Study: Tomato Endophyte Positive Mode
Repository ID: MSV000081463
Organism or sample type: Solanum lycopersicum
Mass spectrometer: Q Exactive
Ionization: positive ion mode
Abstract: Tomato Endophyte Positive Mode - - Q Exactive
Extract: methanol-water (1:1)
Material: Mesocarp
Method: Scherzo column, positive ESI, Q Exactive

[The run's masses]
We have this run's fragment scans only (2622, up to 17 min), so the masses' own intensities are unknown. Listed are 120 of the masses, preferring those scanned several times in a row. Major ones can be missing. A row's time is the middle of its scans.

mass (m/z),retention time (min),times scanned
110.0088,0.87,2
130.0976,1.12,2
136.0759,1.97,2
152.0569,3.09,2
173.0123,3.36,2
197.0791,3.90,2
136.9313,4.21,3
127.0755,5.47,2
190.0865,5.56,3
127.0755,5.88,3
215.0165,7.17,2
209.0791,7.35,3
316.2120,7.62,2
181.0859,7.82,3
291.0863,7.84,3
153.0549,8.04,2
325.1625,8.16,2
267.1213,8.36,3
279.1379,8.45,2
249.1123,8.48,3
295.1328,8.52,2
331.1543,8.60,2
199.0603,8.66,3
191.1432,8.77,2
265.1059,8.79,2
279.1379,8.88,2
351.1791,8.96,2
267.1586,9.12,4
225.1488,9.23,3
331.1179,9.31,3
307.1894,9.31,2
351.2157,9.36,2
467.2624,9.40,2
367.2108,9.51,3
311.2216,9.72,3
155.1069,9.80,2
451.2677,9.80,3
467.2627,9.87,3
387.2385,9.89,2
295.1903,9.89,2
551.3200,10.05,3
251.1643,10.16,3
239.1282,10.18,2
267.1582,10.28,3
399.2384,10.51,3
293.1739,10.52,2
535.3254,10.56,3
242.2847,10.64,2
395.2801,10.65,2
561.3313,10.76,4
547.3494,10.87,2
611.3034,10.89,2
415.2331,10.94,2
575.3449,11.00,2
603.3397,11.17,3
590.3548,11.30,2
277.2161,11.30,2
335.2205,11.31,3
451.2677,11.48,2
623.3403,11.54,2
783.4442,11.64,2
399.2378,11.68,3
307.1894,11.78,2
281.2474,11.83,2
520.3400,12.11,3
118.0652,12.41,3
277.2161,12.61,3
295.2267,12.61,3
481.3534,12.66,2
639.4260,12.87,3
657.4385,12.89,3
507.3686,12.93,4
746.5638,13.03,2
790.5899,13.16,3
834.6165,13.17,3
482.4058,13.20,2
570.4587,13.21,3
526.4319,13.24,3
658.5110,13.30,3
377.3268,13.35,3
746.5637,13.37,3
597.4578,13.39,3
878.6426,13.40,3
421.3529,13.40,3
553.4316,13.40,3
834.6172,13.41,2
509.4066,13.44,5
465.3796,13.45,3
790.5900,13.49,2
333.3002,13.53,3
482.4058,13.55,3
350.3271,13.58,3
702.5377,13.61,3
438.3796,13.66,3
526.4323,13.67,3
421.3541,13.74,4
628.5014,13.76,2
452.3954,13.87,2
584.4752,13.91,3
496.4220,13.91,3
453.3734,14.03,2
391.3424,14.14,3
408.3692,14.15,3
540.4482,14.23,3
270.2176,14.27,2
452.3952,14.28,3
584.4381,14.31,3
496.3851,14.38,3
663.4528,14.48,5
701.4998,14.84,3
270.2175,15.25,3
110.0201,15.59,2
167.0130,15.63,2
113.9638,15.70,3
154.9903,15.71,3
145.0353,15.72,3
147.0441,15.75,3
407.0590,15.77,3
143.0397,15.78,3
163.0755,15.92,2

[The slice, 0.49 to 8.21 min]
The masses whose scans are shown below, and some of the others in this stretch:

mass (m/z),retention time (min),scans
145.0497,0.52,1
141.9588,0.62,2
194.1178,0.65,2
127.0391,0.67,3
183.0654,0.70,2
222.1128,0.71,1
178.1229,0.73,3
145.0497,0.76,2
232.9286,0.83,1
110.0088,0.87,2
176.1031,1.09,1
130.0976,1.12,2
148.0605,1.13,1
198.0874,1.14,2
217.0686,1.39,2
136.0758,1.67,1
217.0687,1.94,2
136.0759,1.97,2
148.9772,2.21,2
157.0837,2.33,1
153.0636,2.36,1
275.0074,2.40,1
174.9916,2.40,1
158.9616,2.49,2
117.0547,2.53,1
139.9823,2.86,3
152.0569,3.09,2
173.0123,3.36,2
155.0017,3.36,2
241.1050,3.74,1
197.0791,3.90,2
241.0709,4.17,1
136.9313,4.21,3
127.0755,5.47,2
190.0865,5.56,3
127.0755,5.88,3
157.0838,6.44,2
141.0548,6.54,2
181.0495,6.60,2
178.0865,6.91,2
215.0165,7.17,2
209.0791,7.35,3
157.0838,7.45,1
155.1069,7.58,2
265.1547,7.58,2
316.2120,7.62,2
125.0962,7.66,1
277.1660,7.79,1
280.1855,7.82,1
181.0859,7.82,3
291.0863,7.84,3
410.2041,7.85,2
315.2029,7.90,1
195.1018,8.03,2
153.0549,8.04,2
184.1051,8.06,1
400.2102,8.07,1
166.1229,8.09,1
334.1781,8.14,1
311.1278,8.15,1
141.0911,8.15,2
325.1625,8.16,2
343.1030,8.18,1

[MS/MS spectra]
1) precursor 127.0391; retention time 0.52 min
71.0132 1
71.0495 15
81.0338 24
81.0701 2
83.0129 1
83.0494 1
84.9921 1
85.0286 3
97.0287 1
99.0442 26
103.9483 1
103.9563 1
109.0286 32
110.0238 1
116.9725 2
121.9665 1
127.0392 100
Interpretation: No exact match. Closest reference: patulin, O=C1C=C2C(=CCOC2O)O1 ([M+H]+ 155.0339), shifted by -27.9949 (-CO). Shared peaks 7, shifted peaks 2. Likely C6H6O3, observed as [M+H]+. The formula is firmer than the structure.
Fragment ions: 71.0132 C3H3O2+ (loss of C3H4O); 71.0495 C4H7O+ (loss of C2O2); 81.0338 C5H5O+ (loss of CH2O2); 83.0129 C4H3O2+ (loss of C2H4O); 83.0494 C5H7O+ (loss of CO2); 85.0286 C4H5O2+ (loss of C2H2O); 99.0442 C5H7O2+ (loss of CO); 109.0286 C6H5O2+ (loss of H2O); 127.0392 C6H7O3+ precursor

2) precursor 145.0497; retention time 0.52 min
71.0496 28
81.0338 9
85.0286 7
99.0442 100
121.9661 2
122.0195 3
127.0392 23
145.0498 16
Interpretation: Ion formula C6H9O4+; adduct and structure open.
Fragment ions: 71.0496 C4H7O+ (loss of C2H2O3); 81.0338 C5H5O+ (loss of CH2O2 + H2O); 85.0286 C4H5O2+ (loss of C2H4O2); 99.0442 C5H7O2+ (loss of CH2O2); 127.0392 C6H7O3+ (loss of H2O); 145.0498 C6H9O4+ precursor

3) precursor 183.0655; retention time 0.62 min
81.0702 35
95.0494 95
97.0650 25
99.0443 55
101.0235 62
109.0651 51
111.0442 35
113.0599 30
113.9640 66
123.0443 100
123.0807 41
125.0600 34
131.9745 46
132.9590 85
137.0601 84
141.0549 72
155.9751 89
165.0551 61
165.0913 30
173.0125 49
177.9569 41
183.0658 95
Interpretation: Ion formula C9H11O4+; adduct and structure open.
Fragment ions: 81.0702 C6H9+; 95.0494 C6H7O+ (loss of C3H4O3); 97.0650 C6H9O+ (loss of C3H2O3); 99.0443 C5H7O2+ (loss of C4H4O2); 101.0235 C4H5O3+ (loss of C5H6O); 109.0651 C7H9O+ (loss of C2H2O3); 111.0442 C6H7O2+ (loss of C3H4O2); 113.0599 C6H9O2+ (loss of C3H2O2); 123.0443 C7H7O2+ (loss of C2H4O2); 125.0600 C7H9O2+ (loss of C2H2O2); 137.0601 C8H9O2+ (loss of CH2O2); 141.0549 C7H9O3+ (loss of C2H2O); 165.0551 C9H9O3+ (loss of H2O); 183.0658 C9H11O4+ precursor

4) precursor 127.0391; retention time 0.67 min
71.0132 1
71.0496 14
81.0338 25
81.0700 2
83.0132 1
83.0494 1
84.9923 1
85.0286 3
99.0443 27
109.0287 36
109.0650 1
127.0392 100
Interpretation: Ion formula C6H7O3+; adduct and structure open.
Fragment ions: 71.0496 C4H7O+ (loss of C2O2); 81.0338 C5H5O+ (loss of CH2O2); 85.0286 C4H5O2+ (loss of C2H2O); 99.0443 C5H7O2+ (loss of CO); 109.0287 C6H5O2+ (loss of H2O); 127.0392 C6H7O3+ precursor

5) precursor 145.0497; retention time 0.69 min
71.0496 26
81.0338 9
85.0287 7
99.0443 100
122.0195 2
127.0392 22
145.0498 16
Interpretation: Ion formula C6H9O4+; adduct and structure open.
Fragment ions: 71.0496 C4H7O+ (loss of C2H2O3); 81.0338 C5H5O+ (loss of CH2O2 + H2O); 85.0287 C4H5O2+ (loss of C2H4O2); 99.0443 C5H7O2+ (loss of CH2O2); 127.0392 C6H7O3+ (loss of H2O); 145.0498 C6H9O4+ precursor

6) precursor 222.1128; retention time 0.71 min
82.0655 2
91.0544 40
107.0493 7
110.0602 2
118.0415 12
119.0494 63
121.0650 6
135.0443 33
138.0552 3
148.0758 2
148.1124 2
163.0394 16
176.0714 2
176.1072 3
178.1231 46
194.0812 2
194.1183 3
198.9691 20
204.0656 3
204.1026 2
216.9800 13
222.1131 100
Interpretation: Ion formula C12H16NO3+; adduct and structure open.
Fragment ions: 91.0544 C7H7+; 107.0493 C7H7O+; 118.0415 C8H6O+•; 119.0494 C8H7O+; 121.0650 C8H9O+; 135.0443 C8H7O2+ (loss of C4H9NO); 138.0552 C7H8NO2+ (loss of C5H8O); 163.0394 C9H7O3+ (loss of C3H9N); 176.1072 C11H14NO+ (loss of CH2O2); 178.1231 C11H16NO+ (loss of CO2); 194.1183 C11H16NO2+ (loss of CO); 222.1131 C12H16NO3+ precursor

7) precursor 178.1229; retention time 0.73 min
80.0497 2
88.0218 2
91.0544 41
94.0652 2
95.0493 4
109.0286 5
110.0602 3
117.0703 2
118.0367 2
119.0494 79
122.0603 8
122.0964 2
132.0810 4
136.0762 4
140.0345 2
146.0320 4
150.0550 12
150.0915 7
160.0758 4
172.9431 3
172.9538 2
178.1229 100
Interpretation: Ion formula C11H16NO+; adduct and structure open.
Fragment ions: 91.0544 C7H7+ (loss of C4H9NO); 95.0493 C6H7O+ (loss of C5H9N); 119.0494 C8H7O+ (loss of C3H9N); 122.0603 C7H8NO+ (loss of C4H8); 132.0810 C9H10N+ (loss of C2H6O); 136.0762 C8H10NO+ (loss of C3H6); 150.0915 C9H12NO+ (loss of C2H4); 178.1229 C11H16NO+ precursor

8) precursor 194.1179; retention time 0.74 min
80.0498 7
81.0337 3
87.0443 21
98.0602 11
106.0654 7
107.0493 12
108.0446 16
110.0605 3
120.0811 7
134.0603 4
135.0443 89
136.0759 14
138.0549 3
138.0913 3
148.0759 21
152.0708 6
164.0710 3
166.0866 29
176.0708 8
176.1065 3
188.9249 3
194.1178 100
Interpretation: Ion formula C11H16NO2+; adduct and structure open.
Fragment ions: 80.0498 C5H6N+; 87.0443 C4H7O2+; 98.0602 C5H8NO+ (loss of C6H8O); 106.0654 C7H8N+ (loss of C4H8O2); 107.0493 C7H7O+ (loss of C4H9NO); 108.0446 C6H6NO+ (loss of C5H10O); 120.0811 C8H10N+ (loss of C3H6O2); 134.0603 C8H8NO+ (loss of C3H8O); 135.0443 C8H7O2+ (loss of C3H9N); 136.0759 C8H10NO+ (loss of C3H6O); 148.0759 C9H10NO+ (loss of C2H6O); 152.0708 C8H10NO2+ (loss of C3H6); 166.0866 C9H12NO2+ (loss of C2H4); 194.1178 C11H16NO2+ precursor

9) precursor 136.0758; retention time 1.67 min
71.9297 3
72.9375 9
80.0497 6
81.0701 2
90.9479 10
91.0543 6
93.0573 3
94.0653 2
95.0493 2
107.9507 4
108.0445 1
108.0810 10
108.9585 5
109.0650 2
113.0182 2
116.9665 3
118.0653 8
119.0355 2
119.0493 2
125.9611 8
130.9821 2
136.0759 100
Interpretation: Ion formula C8H10NO+; adduct and structure open.

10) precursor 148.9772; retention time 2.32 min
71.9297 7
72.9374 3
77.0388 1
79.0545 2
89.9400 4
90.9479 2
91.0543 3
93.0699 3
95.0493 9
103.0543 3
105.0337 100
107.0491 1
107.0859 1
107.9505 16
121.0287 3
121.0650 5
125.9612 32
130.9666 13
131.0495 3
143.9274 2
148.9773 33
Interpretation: Likely iron adduct ion: FeC2H7NO3+.

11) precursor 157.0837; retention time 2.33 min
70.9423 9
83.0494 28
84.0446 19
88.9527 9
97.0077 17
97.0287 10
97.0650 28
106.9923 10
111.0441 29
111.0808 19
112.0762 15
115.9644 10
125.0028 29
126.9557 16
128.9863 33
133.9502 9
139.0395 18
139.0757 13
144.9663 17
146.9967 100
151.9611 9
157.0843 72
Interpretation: Tentative composition C6H14NaO3+. The call may need more than this one scan. Much of the strong signal is not assigned to this ion.

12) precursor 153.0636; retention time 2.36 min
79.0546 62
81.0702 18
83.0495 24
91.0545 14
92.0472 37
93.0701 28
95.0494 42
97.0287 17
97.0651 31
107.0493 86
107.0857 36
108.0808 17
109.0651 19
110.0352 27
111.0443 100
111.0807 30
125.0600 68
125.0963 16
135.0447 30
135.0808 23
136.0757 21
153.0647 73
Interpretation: Low-mass fragments fit 110.0352 C4H4N3O+, 83.0495 C5H7O+.

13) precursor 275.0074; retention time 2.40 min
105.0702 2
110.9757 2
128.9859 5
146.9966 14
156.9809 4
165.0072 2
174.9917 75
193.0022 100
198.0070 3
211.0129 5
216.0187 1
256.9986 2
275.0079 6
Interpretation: Reads as metal adduct ion.

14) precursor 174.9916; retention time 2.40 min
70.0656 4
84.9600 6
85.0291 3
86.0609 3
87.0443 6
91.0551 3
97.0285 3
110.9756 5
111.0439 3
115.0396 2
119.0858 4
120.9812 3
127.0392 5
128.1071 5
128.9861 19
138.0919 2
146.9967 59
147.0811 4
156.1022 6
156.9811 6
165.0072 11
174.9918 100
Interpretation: Likely calcium adduct ion: CaC4H7O5+.

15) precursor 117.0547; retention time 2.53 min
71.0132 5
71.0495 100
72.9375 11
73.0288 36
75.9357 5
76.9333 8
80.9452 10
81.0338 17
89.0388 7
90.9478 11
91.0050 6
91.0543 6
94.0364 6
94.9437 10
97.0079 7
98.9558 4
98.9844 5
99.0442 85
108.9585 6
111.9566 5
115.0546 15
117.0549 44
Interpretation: C5H9O3+; most likely C5H8O3 as [M+H]+. No structure assigned.
Fragment ions: 71.0132 C3H3O2+ (loss of C2H6O); 71.0495 C4H7O+ (loss of CH2O2); 73.0288 C3H5O2+ (loss of C2H4O); 81.0338 C5H5O+ (loss of 2 H2O); 99.0442 C5H7O2+ (loss of H2O); 117.0549 C5H9O3+ precursor

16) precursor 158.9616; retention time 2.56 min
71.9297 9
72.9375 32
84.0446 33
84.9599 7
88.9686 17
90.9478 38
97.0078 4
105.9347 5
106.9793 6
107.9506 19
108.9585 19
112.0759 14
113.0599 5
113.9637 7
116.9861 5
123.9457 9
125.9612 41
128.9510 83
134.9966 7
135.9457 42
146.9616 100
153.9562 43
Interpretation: Reads as salt cluster ion.

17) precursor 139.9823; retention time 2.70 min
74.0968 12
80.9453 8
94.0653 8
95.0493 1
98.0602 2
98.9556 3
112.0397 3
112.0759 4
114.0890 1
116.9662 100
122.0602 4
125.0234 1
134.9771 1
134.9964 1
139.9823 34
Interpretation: Reads as inorganic or metal-containing ion. This scan alone may not settle the call.

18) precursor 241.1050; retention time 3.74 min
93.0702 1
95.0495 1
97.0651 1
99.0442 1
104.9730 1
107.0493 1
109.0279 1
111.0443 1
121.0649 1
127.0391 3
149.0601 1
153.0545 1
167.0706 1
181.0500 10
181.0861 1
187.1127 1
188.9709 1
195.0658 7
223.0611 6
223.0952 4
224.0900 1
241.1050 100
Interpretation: Losses from the precursor: H2O to 223.0952. Low-mass fragments fit 99.0442 C5H7O2+, 97.0651 C6H9O+.

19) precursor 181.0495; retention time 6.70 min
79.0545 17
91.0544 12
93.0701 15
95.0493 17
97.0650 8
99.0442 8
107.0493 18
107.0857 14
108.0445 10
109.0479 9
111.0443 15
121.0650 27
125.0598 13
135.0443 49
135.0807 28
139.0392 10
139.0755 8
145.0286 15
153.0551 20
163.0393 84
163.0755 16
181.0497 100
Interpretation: C9H9O4+; most likely C9H8O4 as [M+H]+. No structure assigned.
Fragment ions: 79.0545 C6H7+; 91.0544 C7H7+ (loss of C2H2O4); 93.0701 C7H9+ (loss of C2O4); 95.0493 C6H7O+ (loss of C3H2O3); 97.0650 C6H9O+ (loss of C3O3); 99.0442 C5H7O2+ (loss of C4H2O2); 107.0493 C7H7O+ (loss of C2H2O3); 111.0443 C6H7O2+ (loss of C3H2O2); 125.0598 C7H9O2+ (loss of C2O2); 135.0443 C8H7O2+ (loss of CH2O2); 139.0392 C7H7O3+ (loss of C2H2O); 145.0286 C9H5O2+ (loss of 2 H2O); 153.0551 C8H9O3+ (loss of CO); 163.0393 C9H7O3+ (loss of H2O); 181.0497 C9H9O4+ precursor

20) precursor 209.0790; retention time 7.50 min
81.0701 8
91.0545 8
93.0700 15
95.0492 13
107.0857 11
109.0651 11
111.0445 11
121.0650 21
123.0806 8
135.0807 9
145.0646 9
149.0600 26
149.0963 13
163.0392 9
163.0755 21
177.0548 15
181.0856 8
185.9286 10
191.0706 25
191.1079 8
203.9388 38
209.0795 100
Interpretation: Low-mass fragments fit 123.0806 C8H11O+, 111.0445 C6H7O2+, 109.0651 C7H9O+, 107.0857 C8H11+, 95.0492 C6H7O+, 93.0700 C7H9+, 81.0701 C6H9+.

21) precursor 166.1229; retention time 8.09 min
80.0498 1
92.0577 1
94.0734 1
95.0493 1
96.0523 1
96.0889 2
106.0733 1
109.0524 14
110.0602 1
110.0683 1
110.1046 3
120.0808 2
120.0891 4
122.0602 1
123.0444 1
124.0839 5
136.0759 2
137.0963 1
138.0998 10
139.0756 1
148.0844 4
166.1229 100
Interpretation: Tentative composition C10H16NO+.

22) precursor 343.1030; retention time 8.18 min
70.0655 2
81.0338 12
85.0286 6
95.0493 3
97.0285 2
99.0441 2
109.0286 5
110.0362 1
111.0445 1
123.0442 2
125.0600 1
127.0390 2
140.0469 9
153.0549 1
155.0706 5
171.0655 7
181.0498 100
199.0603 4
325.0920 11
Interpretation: Tentatively COc1cc(C(=O)OCC2OC(O)C(O)C(O)C2O)cc(OC)c1O or a related isomer (C15H20O10, [M+H-H2O]+).
Fragment ions: 81.0338 C5H5O+; 85.0286 C4H5O2+; 109.0286 C6H5O2+; 155.0706 C8H11O3+; 171.0655 C8H11O4+; 181.0498 C9H9O4+; 325.0920 C15H17O8+ (loss of H2O)

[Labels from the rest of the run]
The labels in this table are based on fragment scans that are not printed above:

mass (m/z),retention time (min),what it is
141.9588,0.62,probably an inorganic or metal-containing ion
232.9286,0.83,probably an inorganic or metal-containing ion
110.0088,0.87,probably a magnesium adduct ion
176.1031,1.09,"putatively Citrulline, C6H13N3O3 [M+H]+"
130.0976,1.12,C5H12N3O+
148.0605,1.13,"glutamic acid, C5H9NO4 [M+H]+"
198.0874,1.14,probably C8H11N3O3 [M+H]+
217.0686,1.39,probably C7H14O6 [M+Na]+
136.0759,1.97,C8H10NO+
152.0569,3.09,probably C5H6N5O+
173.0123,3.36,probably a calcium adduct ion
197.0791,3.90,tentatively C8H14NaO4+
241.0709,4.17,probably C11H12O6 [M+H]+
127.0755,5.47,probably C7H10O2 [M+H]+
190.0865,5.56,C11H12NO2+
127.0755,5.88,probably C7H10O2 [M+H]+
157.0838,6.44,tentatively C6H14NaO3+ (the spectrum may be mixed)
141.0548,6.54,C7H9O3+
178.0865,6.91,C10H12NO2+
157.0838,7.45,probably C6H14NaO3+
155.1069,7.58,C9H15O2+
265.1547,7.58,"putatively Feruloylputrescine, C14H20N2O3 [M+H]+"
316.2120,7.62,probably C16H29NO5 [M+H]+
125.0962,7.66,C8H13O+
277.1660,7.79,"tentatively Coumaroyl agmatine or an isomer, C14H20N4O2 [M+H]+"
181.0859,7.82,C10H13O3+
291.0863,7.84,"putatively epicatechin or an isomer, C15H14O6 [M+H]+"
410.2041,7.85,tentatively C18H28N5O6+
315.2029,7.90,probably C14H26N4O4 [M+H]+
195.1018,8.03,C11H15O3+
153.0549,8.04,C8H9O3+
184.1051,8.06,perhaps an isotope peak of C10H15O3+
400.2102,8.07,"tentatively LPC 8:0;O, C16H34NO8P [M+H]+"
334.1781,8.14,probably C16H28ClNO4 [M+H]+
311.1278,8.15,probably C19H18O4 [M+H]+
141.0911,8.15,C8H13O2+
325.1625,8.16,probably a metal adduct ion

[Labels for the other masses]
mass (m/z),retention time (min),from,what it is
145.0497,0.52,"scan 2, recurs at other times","C6H9O4+ (perhaps background, or a peak's tail)"
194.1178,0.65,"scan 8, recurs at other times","C11H16NO2+ (perhaps background, or a peak's tail)"
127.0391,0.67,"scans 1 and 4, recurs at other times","probably C6H6O3 [M+H]+ (perhaps background, or a peak's tail)"
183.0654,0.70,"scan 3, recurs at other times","C9H11O4+ (perhaps background, or a peak's tail)"
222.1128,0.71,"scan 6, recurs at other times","C12H16NO3+ (perhaps background, or a peak's tail)"
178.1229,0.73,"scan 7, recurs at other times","C11H16NO+ (perhaps background, or a peak's tail)"
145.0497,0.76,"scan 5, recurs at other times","C6H9O4+ (perhaps background, or a peak's tail)"
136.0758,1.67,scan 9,probably C8H10NO+
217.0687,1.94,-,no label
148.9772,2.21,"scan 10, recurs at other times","probably an iron adduct ion (perhaps background, or a peak's tail)"
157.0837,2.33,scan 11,tentatively C6H14NaO3+ (the spectrum may be mixed)
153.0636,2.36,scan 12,no label
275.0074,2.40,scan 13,probably a metal adduct ion
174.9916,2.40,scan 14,probably a calcium adduct ion
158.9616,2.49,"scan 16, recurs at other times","probably a salt cluster ion (perhaps background, or a peak's tail)"
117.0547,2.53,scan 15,probably C5H8O3 [M+H]+
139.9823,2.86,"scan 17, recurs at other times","probably an inorganic or metal-containing ion (perhaps background, or a peak's tail)"
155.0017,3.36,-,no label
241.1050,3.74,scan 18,no label
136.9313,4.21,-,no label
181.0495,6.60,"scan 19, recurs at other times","probably C9H8O4 [M+H]+ (perhaps background, or a peak's tail)"
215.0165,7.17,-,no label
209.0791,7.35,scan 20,no label
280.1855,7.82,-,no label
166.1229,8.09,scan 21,tentatively C10H16NO+
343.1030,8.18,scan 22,"tentatively COc1cc(C(=O)OCC2OC(O)C(O)C(O)C2O)cc(OC)c1O or an isomer, C15H20O10 [M+H-H2O]+"